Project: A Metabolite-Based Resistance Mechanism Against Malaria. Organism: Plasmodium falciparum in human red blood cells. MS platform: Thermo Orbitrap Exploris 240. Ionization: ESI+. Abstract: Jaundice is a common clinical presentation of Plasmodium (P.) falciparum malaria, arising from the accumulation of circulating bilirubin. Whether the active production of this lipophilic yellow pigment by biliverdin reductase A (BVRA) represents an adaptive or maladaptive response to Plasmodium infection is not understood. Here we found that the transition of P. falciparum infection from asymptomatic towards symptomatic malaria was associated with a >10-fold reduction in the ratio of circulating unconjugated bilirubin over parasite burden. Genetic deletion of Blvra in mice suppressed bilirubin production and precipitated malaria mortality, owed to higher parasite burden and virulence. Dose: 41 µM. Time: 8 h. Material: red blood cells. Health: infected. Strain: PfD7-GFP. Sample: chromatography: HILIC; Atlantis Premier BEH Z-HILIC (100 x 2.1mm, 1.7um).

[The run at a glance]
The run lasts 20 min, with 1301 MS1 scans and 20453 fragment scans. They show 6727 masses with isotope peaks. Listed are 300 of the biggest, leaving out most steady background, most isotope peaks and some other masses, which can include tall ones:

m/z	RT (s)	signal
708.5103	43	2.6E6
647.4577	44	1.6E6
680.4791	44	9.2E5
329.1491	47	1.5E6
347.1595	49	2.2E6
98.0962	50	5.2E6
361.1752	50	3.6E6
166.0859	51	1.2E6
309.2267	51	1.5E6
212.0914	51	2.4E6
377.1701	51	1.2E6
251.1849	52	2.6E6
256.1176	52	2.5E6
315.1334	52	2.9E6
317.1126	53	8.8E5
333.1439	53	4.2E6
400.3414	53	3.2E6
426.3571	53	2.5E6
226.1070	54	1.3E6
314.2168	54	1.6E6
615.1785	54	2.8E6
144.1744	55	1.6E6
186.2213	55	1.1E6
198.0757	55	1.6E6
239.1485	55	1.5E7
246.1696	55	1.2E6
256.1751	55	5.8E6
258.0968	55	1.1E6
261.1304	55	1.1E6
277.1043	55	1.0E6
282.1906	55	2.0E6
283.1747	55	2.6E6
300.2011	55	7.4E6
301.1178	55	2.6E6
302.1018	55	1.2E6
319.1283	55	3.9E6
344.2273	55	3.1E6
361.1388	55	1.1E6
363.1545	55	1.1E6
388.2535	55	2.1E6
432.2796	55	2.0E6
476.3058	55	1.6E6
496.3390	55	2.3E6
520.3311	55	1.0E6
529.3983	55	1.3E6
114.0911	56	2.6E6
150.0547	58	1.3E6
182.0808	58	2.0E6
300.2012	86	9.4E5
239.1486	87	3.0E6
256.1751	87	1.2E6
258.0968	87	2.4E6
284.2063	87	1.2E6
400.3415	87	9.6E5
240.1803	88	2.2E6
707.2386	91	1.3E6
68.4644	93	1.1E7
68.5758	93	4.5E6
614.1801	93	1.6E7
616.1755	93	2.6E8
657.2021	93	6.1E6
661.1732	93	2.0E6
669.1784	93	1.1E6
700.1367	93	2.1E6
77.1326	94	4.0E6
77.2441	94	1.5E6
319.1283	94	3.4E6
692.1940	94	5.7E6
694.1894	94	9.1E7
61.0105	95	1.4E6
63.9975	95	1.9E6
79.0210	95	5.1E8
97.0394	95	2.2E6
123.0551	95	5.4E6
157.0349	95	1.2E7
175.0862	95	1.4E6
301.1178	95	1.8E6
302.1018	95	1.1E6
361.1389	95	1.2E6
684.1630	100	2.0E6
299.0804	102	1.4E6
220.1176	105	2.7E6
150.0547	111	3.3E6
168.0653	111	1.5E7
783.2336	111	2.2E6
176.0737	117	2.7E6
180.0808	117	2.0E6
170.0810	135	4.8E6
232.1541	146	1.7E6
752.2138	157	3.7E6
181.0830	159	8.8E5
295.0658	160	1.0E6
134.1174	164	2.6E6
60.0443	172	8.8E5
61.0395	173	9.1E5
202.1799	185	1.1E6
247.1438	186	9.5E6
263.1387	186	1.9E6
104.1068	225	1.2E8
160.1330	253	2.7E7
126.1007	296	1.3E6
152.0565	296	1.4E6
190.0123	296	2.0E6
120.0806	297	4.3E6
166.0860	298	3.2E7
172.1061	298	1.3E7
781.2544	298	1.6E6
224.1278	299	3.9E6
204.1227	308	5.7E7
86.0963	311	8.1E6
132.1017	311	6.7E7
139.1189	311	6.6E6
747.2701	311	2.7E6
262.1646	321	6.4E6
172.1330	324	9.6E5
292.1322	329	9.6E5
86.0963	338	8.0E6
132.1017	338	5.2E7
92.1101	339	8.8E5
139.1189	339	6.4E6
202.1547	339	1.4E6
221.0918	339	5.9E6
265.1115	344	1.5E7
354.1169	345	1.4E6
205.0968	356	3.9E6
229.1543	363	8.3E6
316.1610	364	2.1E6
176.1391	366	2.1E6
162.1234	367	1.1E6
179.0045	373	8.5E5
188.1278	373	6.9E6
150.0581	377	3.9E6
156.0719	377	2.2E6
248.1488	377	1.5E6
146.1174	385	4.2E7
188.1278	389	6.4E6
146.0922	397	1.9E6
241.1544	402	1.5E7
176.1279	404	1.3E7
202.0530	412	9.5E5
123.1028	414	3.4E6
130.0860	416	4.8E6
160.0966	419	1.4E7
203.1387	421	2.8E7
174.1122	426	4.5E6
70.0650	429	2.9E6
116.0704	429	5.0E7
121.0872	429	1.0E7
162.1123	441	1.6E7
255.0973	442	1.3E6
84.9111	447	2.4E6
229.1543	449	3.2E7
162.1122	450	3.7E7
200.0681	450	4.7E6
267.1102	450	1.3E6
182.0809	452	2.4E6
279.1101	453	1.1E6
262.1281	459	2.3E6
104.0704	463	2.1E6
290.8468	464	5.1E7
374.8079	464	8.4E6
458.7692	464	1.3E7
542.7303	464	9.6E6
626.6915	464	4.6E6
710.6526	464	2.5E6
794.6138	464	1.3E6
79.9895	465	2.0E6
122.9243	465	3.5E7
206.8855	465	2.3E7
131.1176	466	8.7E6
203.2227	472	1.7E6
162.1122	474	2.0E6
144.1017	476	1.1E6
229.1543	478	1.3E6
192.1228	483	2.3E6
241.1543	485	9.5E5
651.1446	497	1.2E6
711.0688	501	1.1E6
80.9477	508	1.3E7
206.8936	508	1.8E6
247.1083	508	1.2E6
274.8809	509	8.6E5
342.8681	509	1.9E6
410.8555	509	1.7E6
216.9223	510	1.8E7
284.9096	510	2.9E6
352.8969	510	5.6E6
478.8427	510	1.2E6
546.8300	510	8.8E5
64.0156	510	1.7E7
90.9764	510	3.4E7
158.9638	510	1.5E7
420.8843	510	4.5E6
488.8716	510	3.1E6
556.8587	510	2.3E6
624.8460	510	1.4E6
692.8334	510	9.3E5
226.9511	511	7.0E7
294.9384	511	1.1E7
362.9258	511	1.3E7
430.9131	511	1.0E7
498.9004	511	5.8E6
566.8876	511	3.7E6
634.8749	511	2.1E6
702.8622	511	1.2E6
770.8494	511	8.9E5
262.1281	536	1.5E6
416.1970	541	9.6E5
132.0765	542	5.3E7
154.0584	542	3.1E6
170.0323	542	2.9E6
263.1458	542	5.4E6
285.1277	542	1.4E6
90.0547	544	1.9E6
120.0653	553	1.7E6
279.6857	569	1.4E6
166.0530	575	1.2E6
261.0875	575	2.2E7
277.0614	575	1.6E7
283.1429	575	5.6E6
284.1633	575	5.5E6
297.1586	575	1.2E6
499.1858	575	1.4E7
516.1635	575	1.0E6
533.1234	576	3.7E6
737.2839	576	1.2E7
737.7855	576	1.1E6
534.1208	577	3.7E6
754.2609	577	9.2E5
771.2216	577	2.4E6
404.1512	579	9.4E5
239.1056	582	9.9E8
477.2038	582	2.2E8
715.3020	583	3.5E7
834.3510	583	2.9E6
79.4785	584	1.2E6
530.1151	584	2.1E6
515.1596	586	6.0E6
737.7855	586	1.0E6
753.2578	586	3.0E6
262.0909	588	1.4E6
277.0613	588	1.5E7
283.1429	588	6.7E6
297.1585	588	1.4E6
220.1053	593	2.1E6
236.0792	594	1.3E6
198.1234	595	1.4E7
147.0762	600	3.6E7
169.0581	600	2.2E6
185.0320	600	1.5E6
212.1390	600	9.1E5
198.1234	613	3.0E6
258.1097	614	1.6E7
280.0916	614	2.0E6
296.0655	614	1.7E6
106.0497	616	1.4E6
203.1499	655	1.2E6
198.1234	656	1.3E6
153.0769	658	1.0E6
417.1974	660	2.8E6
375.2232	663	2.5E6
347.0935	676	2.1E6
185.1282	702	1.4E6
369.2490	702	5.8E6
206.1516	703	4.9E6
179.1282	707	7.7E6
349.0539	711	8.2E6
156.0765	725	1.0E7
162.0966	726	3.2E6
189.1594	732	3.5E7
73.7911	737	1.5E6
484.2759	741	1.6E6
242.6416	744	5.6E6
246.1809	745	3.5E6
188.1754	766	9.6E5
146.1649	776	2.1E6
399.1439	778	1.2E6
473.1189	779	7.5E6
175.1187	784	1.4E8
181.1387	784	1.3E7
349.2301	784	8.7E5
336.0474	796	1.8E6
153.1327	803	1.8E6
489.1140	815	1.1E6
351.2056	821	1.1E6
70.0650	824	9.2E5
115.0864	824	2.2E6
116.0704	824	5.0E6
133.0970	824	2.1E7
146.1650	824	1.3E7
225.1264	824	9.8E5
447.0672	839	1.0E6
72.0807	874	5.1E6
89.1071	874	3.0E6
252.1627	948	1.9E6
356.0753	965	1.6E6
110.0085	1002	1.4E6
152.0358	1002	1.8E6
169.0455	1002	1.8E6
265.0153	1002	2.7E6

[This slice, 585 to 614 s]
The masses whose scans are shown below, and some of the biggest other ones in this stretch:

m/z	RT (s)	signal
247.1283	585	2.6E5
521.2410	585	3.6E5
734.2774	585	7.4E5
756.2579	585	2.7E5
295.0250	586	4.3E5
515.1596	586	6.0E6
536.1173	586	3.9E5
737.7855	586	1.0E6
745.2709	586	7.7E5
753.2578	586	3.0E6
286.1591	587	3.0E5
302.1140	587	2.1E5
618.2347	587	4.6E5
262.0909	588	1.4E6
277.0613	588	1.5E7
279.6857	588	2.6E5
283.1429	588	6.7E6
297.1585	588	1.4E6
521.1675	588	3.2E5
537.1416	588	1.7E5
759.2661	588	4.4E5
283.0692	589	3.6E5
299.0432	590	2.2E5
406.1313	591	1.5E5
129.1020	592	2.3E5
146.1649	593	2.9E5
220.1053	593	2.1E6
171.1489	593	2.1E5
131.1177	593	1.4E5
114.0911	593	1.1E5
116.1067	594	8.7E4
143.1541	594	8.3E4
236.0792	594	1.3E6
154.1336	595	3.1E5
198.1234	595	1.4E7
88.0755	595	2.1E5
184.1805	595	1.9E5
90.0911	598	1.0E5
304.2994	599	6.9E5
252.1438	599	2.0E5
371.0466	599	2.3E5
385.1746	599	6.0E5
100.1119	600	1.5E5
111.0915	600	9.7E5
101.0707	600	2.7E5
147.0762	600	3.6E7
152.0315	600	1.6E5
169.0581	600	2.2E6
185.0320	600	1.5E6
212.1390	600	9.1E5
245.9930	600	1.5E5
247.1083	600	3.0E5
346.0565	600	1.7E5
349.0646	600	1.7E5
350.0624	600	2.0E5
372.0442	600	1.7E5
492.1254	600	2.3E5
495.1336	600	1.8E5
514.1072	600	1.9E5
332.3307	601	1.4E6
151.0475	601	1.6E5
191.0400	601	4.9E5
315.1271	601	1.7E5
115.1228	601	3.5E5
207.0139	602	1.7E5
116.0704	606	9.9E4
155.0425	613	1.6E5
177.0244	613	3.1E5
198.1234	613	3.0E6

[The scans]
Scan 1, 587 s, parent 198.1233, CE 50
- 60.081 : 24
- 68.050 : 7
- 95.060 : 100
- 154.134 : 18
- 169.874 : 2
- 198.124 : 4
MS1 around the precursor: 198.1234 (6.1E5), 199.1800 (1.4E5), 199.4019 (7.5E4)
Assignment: [M+H]+ of C9H15N3O2, probably Hercynine, C[N+](C)(C)C(Cc1cnc[nH]1)C(=O)[O-]. Confidence 0.71.
Ranked candidates for C9H15N3O2 [M+H]+: Hercynine, C[N+](C)(C)C(Cc1cnc[nH]1)C(=O)[O-], p=0.71; other, p=0.29
Annotated peaks: 198.124 C9H16N3O2+ precursor; 154.134 C8H16N3+ (CO2 lost); 95.060 C5H7N2+; 68.050 C4H6N+; 60.081 C3H10N+ protonated trimethylamine

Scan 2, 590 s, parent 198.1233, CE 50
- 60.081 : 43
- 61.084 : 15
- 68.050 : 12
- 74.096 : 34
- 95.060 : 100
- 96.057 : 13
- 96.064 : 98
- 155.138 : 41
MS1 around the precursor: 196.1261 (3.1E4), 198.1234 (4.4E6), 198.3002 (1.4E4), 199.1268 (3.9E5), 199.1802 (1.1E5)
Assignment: Ion formula probably C9H16N3O2+. Confidence 0.72.
Ranked candidates for C9H15N3O2 [M+H]+: Hercynine, C[N+](C)(C)C(Cc1cnc[nH]1)C(=O)[O-], p=0.43; other, p=0.57
Annotated peaks: 95.060 C5H7N2+; 74.096 C4H12N+; 68.050 C4H6N+; 60.081 C3H10N+

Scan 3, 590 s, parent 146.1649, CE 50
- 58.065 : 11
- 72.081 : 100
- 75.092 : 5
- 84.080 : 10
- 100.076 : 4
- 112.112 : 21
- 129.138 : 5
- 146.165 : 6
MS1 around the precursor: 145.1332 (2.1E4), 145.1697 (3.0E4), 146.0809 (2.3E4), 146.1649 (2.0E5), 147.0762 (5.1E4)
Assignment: Putatively spermidine (C7H19N3, [M+H]+): NCCCCNCCCN. Compound class: Organic nitrogen compounds / Organonitrogen compounds.
Annotated peaks: 146.165 C7H20N3+ precursor; 129.138 C7H17N2+ (NH3 lost); 75.092 C3H11N2+ (C4H9N lost); 72.081 C4H10N+ (C3H10N2 lost); 58.065 C3H8N+ (C4H12N2 lost)

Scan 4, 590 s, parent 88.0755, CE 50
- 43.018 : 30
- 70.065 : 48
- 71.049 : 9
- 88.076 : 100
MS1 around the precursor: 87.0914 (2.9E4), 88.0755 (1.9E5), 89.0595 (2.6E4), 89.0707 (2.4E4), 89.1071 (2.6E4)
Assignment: The ion is C4H10NO+. May be an in-source fragment. Confidence 1.00.
Annotated peaks: 88.076 C4H10NO+ precursor; 71.049 C4H7O+ (NH3 lost); 70.065 C4H8N+ (H2O lost); 43.018 C2H3O+ (C2H7N lost)

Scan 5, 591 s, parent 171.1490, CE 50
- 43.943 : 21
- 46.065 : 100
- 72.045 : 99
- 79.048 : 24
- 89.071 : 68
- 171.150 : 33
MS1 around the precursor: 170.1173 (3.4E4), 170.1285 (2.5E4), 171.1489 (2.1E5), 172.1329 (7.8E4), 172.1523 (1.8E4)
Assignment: Likely formula C9H18N2O ([M+H]+, ion C9H19N2O+). Confidence 0.84. Class: Organic carbonic acids and derivatives.
Ranked candidates for C9H18N2O [M+H]+: 3-Cyclohexyl-1,1-dimethylurea, CN(C)C(=O)NC1CCCCC1, p=0.15; other, p=0.85
Annotated peaks: 171.150 C9H19N2O+ precursor; 89.071 C3H9N2O+ (C6H10 lost); 72.045 C3H6NO+ (C6H13N lost); 46.065 C2H8N+

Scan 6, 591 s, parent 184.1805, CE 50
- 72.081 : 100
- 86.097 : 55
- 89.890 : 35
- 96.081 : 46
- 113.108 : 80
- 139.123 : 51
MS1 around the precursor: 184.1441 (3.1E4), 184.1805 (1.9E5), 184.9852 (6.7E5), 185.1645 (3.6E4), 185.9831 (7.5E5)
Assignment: The ion is C10H22N3+. Confidence 1.00.
Annotated peaks: 139.123 C8H15N2+ (C2H7N lost); 113.108 C6H13N2+ (C4H9N lost); 96.081 C6H10N+ (C4H12N2 lost); 86.097 C5H12N+ (C5H10N2 lost); 72.081 C4H10N+

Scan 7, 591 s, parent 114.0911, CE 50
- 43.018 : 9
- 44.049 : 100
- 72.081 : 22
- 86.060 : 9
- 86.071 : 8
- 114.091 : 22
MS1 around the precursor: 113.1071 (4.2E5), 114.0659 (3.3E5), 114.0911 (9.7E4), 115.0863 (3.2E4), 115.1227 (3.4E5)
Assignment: The ion is C6H12NO+. Confidence 0.97.
Annotated peaks: 114.091 C6H12NO+ precursor; 86.060 C4H8NO+ (C2H4 lost); 72.081 C4H10N+ (C2H2O lost); 44.049 C2H6N+ (C4H6O lost); 43.018 C2H3O+ (C4H9N lost)

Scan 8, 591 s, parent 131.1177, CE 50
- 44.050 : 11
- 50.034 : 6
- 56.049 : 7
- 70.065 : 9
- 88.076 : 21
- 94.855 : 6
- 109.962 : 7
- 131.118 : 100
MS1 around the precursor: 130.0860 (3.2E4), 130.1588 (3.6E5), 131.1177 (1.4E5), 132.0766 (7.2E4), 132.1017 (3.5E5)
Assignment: The ion is C6H15N2O+. May be an in-source fragment. Confidence 0.99.
Annotated peaks: 131.118 C6H15N2O+ precursor; 88.076 C4H10NO+ (C2H5N lost); 70.065 C4H8N+ (C2H7NO lost); 56.049 C3H6N+ (C3H9NO lost); 44.050 C2H6N+ (C4H9NO lost)

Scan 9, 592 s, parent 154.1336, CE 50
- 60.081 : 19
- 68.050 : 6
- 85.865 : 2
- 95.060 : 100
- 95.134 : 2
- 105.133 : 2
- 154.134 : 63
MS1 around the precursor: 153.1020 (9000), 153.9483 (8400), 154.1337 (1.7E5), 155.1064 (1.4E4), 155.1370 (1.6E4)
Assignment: Appears at about the same time as scan 1, whose fragments include this mass, so it may be a piece formed before the scan. From this scan alone: The ion is C8H16N3+. May be an in-source fragment. Confidence 1.00.
Annotated peaks: 154.134 C8H16N3+ precursor; 95.060 C5H7N2+ (C3H9N lost); 68.050 C4H6N+ (C4H10N2 lost); 60.081 C3H10N+ (C5H6N2 lost)

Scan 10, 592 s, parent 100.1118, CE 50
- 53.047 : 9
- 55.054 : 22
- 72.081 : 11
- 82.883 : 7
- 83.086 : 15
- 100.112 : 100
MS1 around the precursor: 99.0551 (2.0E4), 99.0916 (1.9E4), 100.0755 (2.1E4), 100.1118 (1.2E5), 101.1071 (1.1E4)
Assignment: The ion is C6H14N+. Confidence 1.00. Class: Organonitrogen compounds.
Annotated peaks: 100.112 C6H14N+ precursor; 83.086 C6H11+ (NH3 lost); 72.081 C4H10N+ (C2H4 lost); 55.054 C4H7+ (C2H7N lost)

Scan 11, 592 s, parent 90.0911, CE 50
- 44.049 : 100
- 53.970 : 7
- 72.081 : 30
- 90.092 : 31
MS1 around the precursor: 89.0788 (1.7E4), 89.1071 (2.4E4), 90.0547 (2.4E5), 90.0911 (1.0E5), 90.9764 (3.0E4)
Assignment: Likely formula C4H11NO ([M+H]+, ion C4H12NO+). Confidence 0.99.
Ranked candidates for C4H11NO [M+H]+: Dimethylethanolamine, CN(C)CCO, p=0.12; 3-aminobutan-1-ol, CC(N)CCO, p=0.12; 3-(methylamino)propan-1-ol, CNCCCO, p=0.05; 4-aminobutan-2-ol, CC(O)CCN, p=0.05; 2-(ethylamino)ethanol, CCNCCO, p=0.04; other, p=0.62
Annotated peaks: 90.092 C4H12NO+ precursor; 72.081 C4H10N+ (H2O lost); 44.049 C2H6N+ (C2H6O lost)

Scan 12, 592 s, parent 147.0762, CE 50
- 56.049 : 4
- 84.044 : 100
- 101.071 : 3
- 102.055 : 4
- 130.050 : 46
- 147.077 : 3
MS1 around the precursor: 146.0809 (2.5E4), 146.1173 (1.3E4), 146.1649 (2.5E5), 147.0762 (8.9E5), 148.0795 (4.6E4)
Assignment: [M+H]+ of Glutamine (C5H10N2O3); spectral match. N=C(O)CCC(N)C(=O)O. Class: Carboxylic acids and derivatives.
Annotated peaks: 147.077 C5H11N2O3+ precursor; 130.050 C5H8NO3+ (NH3 lost); 102.055 C4H8NO2+ (CH3NO lost); 101.071 C4H9N2O+ (CH2O2 lost); 84.044 C4H6NO+ (CH5NO2 lost); 56.049 C3H6N+ (C2H5NO3 lost)

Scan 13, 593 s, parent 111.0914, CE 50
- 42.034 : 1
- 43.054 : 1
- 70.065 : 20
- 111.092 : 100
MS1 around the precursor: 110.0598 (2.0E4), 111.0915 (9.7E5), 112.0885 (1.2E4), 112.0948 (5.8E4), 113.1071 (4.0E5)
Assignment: The ion is C6H11N2+. Confidence 0.99.
Annotated peaks: 111.092 C6H11N2+ precursor; 70.065 C4H8N+ (C2H3N lost); 43.054 C3H7+ (C3H4N2 lost); 42.034 C2H4N+ (C4H7N lost)

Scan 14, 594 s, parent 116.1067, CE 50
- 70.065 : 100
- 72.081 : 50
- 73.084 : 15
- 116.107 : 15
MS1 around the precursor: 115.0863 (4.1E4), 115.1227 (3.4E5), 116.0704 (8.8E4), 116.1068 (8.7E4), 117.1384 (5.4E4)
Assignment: The ion is C6H14NO+. Confidence 1.00.
Annotated peaks: 116.107 C6H14NO+ precursor; 72.081 C4H10N+ (C2H4O lost); 70.065 C4H8N+ (C2H6O lost)

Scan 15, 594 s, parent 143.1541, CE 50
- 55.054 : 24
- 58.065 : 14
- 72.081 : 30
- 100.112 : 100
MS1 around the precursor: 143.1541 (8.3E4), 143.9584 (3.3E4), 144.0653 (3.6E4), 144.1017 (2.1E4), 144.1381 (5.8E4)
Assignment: The ion is C8H19N2+. Confidence 1.00.
Annotated peaks: 100.112 C6H14N+ (C2H5N lost); 72.081 C4H10N+ (C4H9N lost); 58.065 C3H8N+ (C5H11N lost); 55.054 C4H7+ (C4H12N2 lost)

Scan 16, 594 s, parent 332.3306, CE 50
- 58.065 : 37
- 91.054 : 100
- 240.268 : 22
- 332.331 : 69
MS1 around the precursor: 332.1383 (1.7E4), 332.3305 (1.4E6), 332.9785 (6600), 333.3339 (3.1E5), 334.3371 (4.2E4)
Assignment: The ion is C23H42N+. Confidence 1.00. Class: Benzene and substituted derivatives.
Annotated peaks: 332.331 C23H42N+ precursor; 240.268 C16H34N+ (C7H8 lost); 91.054 C7H7+; 58.065 C3H8N+

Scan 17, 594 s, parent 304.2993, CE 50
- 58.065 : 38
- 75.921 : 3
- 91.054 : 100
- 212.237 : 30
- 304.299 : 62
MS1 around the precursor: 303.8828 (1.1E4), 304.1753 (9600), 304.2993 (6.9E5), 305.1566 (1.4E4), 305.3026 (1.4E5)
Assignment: [M]+ of C21H38N: Benzododecinium, CCCCCCCCCCCC[N+](C)(C)Cc1ccccc1, or an isomer much like it. Confidence 0.97.
Annotated peaks: 304.299 C21H38N+ precursor; 212.237 C14H30N+ (C7H8 lost); 91.054 C7H7+; 58.065 C3H8N+

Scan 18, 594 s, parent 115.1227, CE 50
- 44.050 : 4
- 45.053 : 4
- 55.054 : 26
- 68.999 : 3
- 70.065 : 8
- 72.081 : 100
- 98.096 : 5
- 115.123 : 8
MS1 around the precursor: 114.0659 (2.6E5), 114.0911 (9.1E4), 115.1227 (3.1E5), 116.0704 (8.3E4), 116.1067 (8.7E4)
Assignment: Likely formula C6H14N2 ([M+H]+, ion C6H15N2+). Confidence 0.74.
Ranked candidates for C6H14N2 [M+H]+: 2,4,5-trimethylimidazolidine, CC1NC(C)C(C)N1, p=0.05; 2-methyl-1,3-diazepane, CC1NCCCCN1, p=0.04; N'-ethenylbutane-1,4-diamine, C=CNCCCCN, p=0.04; 2-(aziridin-1-yl)-2-methylpropan-1-amine, CC(C)(CN)N1CC1, p=0.03; other, p=0.84
Annotated peaks: 115.123 C6H15N2+ precursor; 98.096 C6H12N+ (NH3 lost); 72.081 C4H10N+ (C2H5N lost); 70.065 C4H8N+ (C2H7N lost); 55.054 C4H7+ (C2H8N2 lost)

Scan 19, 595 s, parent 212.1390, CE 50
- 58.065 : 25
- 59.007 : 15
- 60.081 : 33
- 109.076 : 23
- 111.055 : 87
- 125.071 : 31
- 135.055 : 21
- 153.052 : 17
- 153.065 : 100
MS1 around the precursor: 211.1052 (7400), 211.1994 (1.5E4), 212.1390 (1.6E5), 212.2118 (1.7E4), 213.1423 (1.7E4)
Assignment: The ion is C10H18N3O2+. Confidence 1.00.
Annotated peaks: 153.065 C7H9N2O2+ (C3H9N lost); 135.055 C7H7N2O+; 125.071 C6H9N2O+ (C4H9NO lost); 111.055 C5H7N2O+; 109.076 C6H9N2+; 60.081 C3H10N+; 58.065 C3H8N+

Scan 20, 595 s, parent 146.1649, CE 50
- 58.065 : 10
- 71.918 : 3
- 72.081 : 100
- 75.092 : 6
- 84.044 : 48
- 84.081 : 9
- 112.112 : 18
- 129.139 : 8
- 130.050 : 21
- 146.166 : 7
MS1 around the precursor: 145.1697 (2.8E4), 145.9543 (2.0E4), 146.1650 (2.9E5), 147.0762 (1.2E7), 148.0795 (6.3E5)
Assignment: Best structure, with high confidence: spermidine, NCCCCNCCCN (C7H19N3, [M+H]+). Confidence 0.92. Class: Organonitrogen compounds.
Ranked candidates for C7H19N3 [M+H]+: spermidine, NCCCCNCCCN, p=0.92; other, p=0.08
Annotated peaks: 146.166 C7H20N3+ precursor; 129.139 C7H17N2+ (NH3 lost); 75.092 C3H11N2+ (C4H9N lost); 72.081 C4H10N+ (C3H10N2 lost); 58.065 C3H8N+ (C4H12N2 lost)

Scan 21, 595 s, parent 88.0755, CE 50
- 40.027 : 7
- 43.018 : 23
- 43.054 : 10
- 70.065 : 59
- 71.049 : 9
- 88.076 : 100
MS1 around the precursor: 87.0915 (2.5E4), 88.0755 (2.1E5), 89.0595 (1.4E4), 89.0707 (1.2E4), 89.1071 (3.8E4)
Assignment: The ion is C4H10NO+. May be an in-source fragment. Confidence 1.00.
Annotated peaks: 88.076 C4H10NO+ precursor; 71.049 C4H7O+ (NH3 lost); 70.065 C4H8N+ (H2O lost); 43.054 C3H7+ (CH3NO lost); 43.018 C2H3O+ (C2H7N lost)

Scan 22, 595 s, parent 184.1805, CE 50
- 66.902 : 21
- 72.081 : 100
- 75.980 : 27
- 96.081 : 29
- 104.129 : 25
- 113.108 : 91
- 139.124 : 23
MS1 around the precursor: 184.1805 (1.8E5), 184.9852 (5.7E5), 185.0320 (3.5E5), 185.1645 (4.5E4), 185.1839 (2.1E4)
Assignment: The ion is C10H22N3+. Confidence 1.00.
Annotated peaks: 139.124 C8H15N2+ (C2H7N lost); 113.108 C6H13N2+ (C4H9N lost); 96.081 C6H10N+ (C4H12N2 lost); 72.081 C4H10N+

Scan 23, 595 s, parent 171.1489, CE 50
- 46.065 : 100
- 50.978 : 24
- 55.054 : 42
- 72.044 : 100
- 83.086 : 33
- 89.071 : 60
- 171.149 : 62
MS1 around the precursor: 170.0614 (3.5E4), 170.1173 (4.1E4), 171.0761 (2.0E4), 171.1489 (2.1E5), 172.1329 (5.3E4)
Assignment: Best structure, with high confidence: 3-Cyclohexyl-1,1-dimethylurea, CN(C)C(=O)NC1CCCCC1 (C9H18N2O, [M+H]+). Confidence 0.92. Class: Organic carbonic acids and derivatives.
Ranked candidates for C9H18N2O [M+H]+: 3-Cyclohexyl-1,1-dimethylurea, CN(C)C(=O)NC1CCCCC1, p=0.92; other, p=0.08
Annotated peaks: 171.149 C9H19N2O+ precursor; 89.071 C3H9N2O+ (C6H10 lost); 83.086 C6H11+ (C3H8N2O lost); 72.044 C3H6NO+ (C6H13N lost); 55.054 C4H7+; 46.065 C2H8N+

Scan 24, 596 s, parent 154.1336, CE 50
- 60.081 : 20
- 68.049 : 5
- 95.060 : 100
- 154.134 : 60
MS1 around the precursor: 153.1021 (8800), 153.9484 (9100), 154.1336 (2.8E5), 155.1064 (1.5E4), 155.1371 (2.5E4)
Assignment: Comes out with scan 1, whose fragments include this mass, so it may be a piece formed before the scan. Going by this scan only: The ion is C8H16N3+. May be an in-source fragment. Confidence 1.00.
Annotated peaks: 154.134 C8H16N3+ precursor; 95.060 C5H7N2+ (C3H9N lost); 68.049 C4H6N+ (C4H10N2 lost); 60.081 C3H10N+ (C5H6N2 lost)

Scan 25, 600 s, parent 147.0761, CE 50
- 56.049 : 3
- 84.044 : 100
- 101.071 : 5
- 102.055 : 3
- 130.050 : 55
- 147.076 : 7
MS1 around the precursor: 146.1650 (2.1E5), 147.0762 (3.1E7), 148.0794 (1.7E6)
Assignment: Neutral formula C5H10N2O3 ([M+H]+); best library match Glutamine, SMILES C(CC(N)C(=O)O)C(=N)O.
Annotated peaks: 147.076 C5H11N2O3+ precursor; 130.050 C5H8NO3+ (NH3 lost); 102.055 C4H8NO2+ (CH3NO lost); 101.071 C4H9N2O+ (CH2O2 lost); 84.044 C4H6NO+ (CH5NO2 lost); 56.049 C3H6N+ (C2H5NO3 lost)

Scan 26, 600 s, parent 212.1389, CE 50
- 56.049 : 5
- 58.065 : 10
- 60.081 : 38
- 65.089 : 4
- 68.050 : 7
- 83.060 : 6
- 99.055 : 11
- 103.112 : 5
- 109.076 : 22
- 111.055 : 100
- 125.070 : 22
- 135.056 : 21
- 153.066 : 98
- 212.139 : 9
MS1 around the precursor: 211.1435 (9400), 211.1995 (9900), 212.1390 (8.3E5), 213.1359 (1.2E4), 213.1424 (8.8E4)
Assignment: The ion is C10H18N3O2+. Confidence 1.00.
Annotated peaks: 212.139 C10H18N3O2+ precursor; 153.066 C7H9N2O2+ (C3H9N lost); 135.056 C7H7N2O+; 125.070 C6H9N2O+ (C4H9NO lost); 111.055 C5H7N2O+; 109.076 C6H9N2+; 103.112 C6H15O+; 99.055 C4H7N2O+; 83.060 C4H7N2+; 68.050 C4H6N+; 60.081 C3H10N+; 58.065 C3H8N+; 56.049 C3H6N+

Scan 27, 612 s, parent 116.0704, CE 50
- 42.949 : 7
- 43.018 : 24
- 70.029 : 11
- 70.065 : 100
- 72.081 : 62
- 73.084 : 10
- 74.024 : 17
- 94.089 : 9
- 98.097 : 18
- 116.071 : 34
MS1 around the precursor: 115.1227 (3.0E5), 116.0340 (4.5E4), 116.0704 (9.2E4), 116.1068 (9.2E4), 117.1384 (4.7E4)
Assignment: [M+H]+ of C5H9NO2, probably Proline, O=C(O)C1CCCN1. Confidence 0.90. Class: Carboxylic acids and derivatives. The spectrum may be mixed.
Ranked candidates for C5H9NO2 [M+H]+: Proline, O=C(O)C1CCCN1, p=0.90; other, p=0.10
Annotated peaks: 116.071 C5H10NO2+ precursor; 74.024 C2H4NO2+ (C3H6 lost); 72.081 C4H10N+ (CO2 lost); 70.065 C4H8N+ pyrrolinium (proline/pyrrolidine immonium); 70.029 C3H4NO+ (C2H6O lost); 43.018 C2H3O+ (C3H7NO lost)

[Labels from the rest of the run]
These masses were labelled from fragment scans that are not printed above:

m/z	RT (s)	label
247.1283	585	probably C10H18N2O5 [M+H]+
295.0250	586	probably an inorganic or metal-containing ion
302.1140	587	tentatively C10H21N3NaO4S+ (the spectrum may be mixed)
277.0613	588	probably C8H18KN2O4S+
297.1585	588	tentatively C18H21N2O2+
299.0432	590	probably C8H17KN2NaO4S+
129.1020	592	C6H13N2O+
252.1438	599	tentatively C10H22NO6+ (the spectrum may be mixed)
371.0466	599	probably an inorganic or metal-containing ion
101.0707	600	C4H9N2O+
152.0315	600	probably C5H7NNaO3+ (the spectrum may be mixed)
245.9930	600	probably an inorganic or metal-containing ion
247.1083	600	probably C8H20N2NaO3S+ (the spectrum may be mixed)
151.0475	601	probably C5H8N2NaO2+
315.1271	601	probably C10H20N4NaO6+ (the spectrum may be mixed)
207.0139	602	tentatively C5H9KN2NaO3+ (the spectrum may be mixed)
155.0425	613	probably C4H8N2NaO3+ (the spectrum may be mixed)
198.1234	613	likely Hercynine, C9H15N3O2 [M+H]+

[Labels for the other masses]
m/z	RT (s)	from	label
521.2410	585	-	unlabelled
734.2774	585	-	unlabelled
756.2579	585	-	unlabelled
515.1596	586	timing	probably [2M+K]+ of the molecule that gives 277.0613 (C8H18N2O4S)
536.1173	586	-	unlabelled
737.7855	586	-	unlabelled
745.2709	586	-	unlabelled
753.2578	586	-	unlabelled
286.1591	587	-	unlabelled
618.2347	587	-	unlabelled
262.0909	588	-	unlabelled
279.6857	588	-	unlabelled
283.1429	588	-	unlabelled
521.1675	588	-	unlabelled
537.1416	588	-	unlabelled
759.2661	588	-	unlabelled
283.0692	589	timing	probably [M+2Na-H]+ of the molecule that gives 277.0613 (C8H18N2O4S)
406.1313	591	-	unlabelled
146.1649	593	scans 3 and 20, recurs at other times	putatively spermidine, C7H19N3 [M+H]+ (perhaps background, or a peak's tail)
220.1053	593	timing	probably [M+Na]+ of the molecule that gives 198.1234 (likely Hercynine)
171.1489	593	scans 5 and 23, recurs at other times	3-Cyclohexyl-1,1-dimethylurea, C9H18N2O [M+H]+ (perhaps background, or a peak's tail)
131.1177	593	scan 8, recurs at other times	C6H15N2O+ (perhaps background, or a peak's tail)
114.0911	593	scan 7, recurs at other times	C6H12NO+ (perhaps background, or a peak's tail)
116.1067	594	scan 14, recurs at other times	C6H14NO+ (perhaps background, or a peak's tail)
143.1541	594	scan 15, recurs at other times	C8H19N2+ (perhaps background, or a peak's tail)
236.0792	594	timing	probably [M+K]+ of the molecule that gives 198.1234 (likely Hercynine)
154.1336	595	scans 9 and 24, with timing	C8H16N3+, probably an in-source fragment of the molecule that gives 198.1234 (likely Hercynine)
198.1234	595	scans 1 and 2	likely Hercynine, C9H15N3O2 [M+H]+
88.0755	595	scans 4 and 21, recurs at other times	C4H10NO+ (perhaps background, or a peak's tail)
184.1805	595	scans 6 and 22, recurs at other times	C10H22N3+ (perhaps background, or a peak's tail)
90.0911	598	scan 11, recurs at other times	probably C4H11NO [M+H]+ (perhaps background, or a peak's tail)
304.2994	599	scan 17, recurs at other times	Benzododecinium or an isomer, C21H38N [M]+, usually a lab contaminant (perhaps background, or a peak's tail)
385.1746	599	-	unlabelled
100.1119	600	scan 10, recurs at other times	C6H14N+ (perhaps background, or a peak's tail)
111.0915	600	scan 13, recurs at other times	C6H11N2+ (perhaps background, or a peak's tail)
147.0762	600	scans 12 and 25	putatively Glutamine, C5H10N2O3 [M+H]+
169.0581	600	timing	probably [M+Na]+ of the molecule that gives 147.0762 (putatively Glutamine)
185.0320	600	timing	probably [M+K]+ of the molecule that gives 147.0762 (putatively Glutamine)
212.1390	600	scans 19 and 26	C10H18N3O2+
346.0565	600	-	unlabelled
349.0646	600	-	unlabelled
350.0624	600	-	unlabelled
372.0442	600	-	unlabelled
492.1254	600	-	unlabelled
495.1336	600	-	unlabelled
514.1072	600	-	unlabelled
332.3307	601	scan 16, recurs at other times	C23H42N+ (perhaps background, or a peak's tail)
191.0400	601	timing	probably [M+2Na-H]+ of the molecule that gives 147.0762 (putatively Glutamine)
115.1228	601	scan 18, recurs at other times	probably C6H14N2 [M+H]+ (perhaps background, or a peak's tail)
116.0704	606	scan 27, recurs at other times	likely Proline, C5H9NO2 [M+H]+ (the spectrum may be mixed) (perhaps background, or a peak's tail)
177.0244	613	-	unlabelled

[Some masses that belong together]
- At 588 s, 3 masses probably come from one molecule, C8H18N2O4S: 277.0613 [M+K]+, 283.0692 [M+2Na-H]+ and 515.1596 [2M+K]+.
- At 595 s, 4 masses probably come from one molecule, likely Hercynine (C9H15N3O2): 198.1234 [M+H]+, 220.1053 [M+Na]+, 236.0792 [M+K]+ and 154.1336 fragment.
- At 600 s, 4 masses probably come from one molecule, putatively Glutamine (C5H10N2O3): 147.0762 [M+H]+, 169.0581 [M+Na]+, 185.0320 [M+K]+ and 191.0400 [M+2Na-H]+.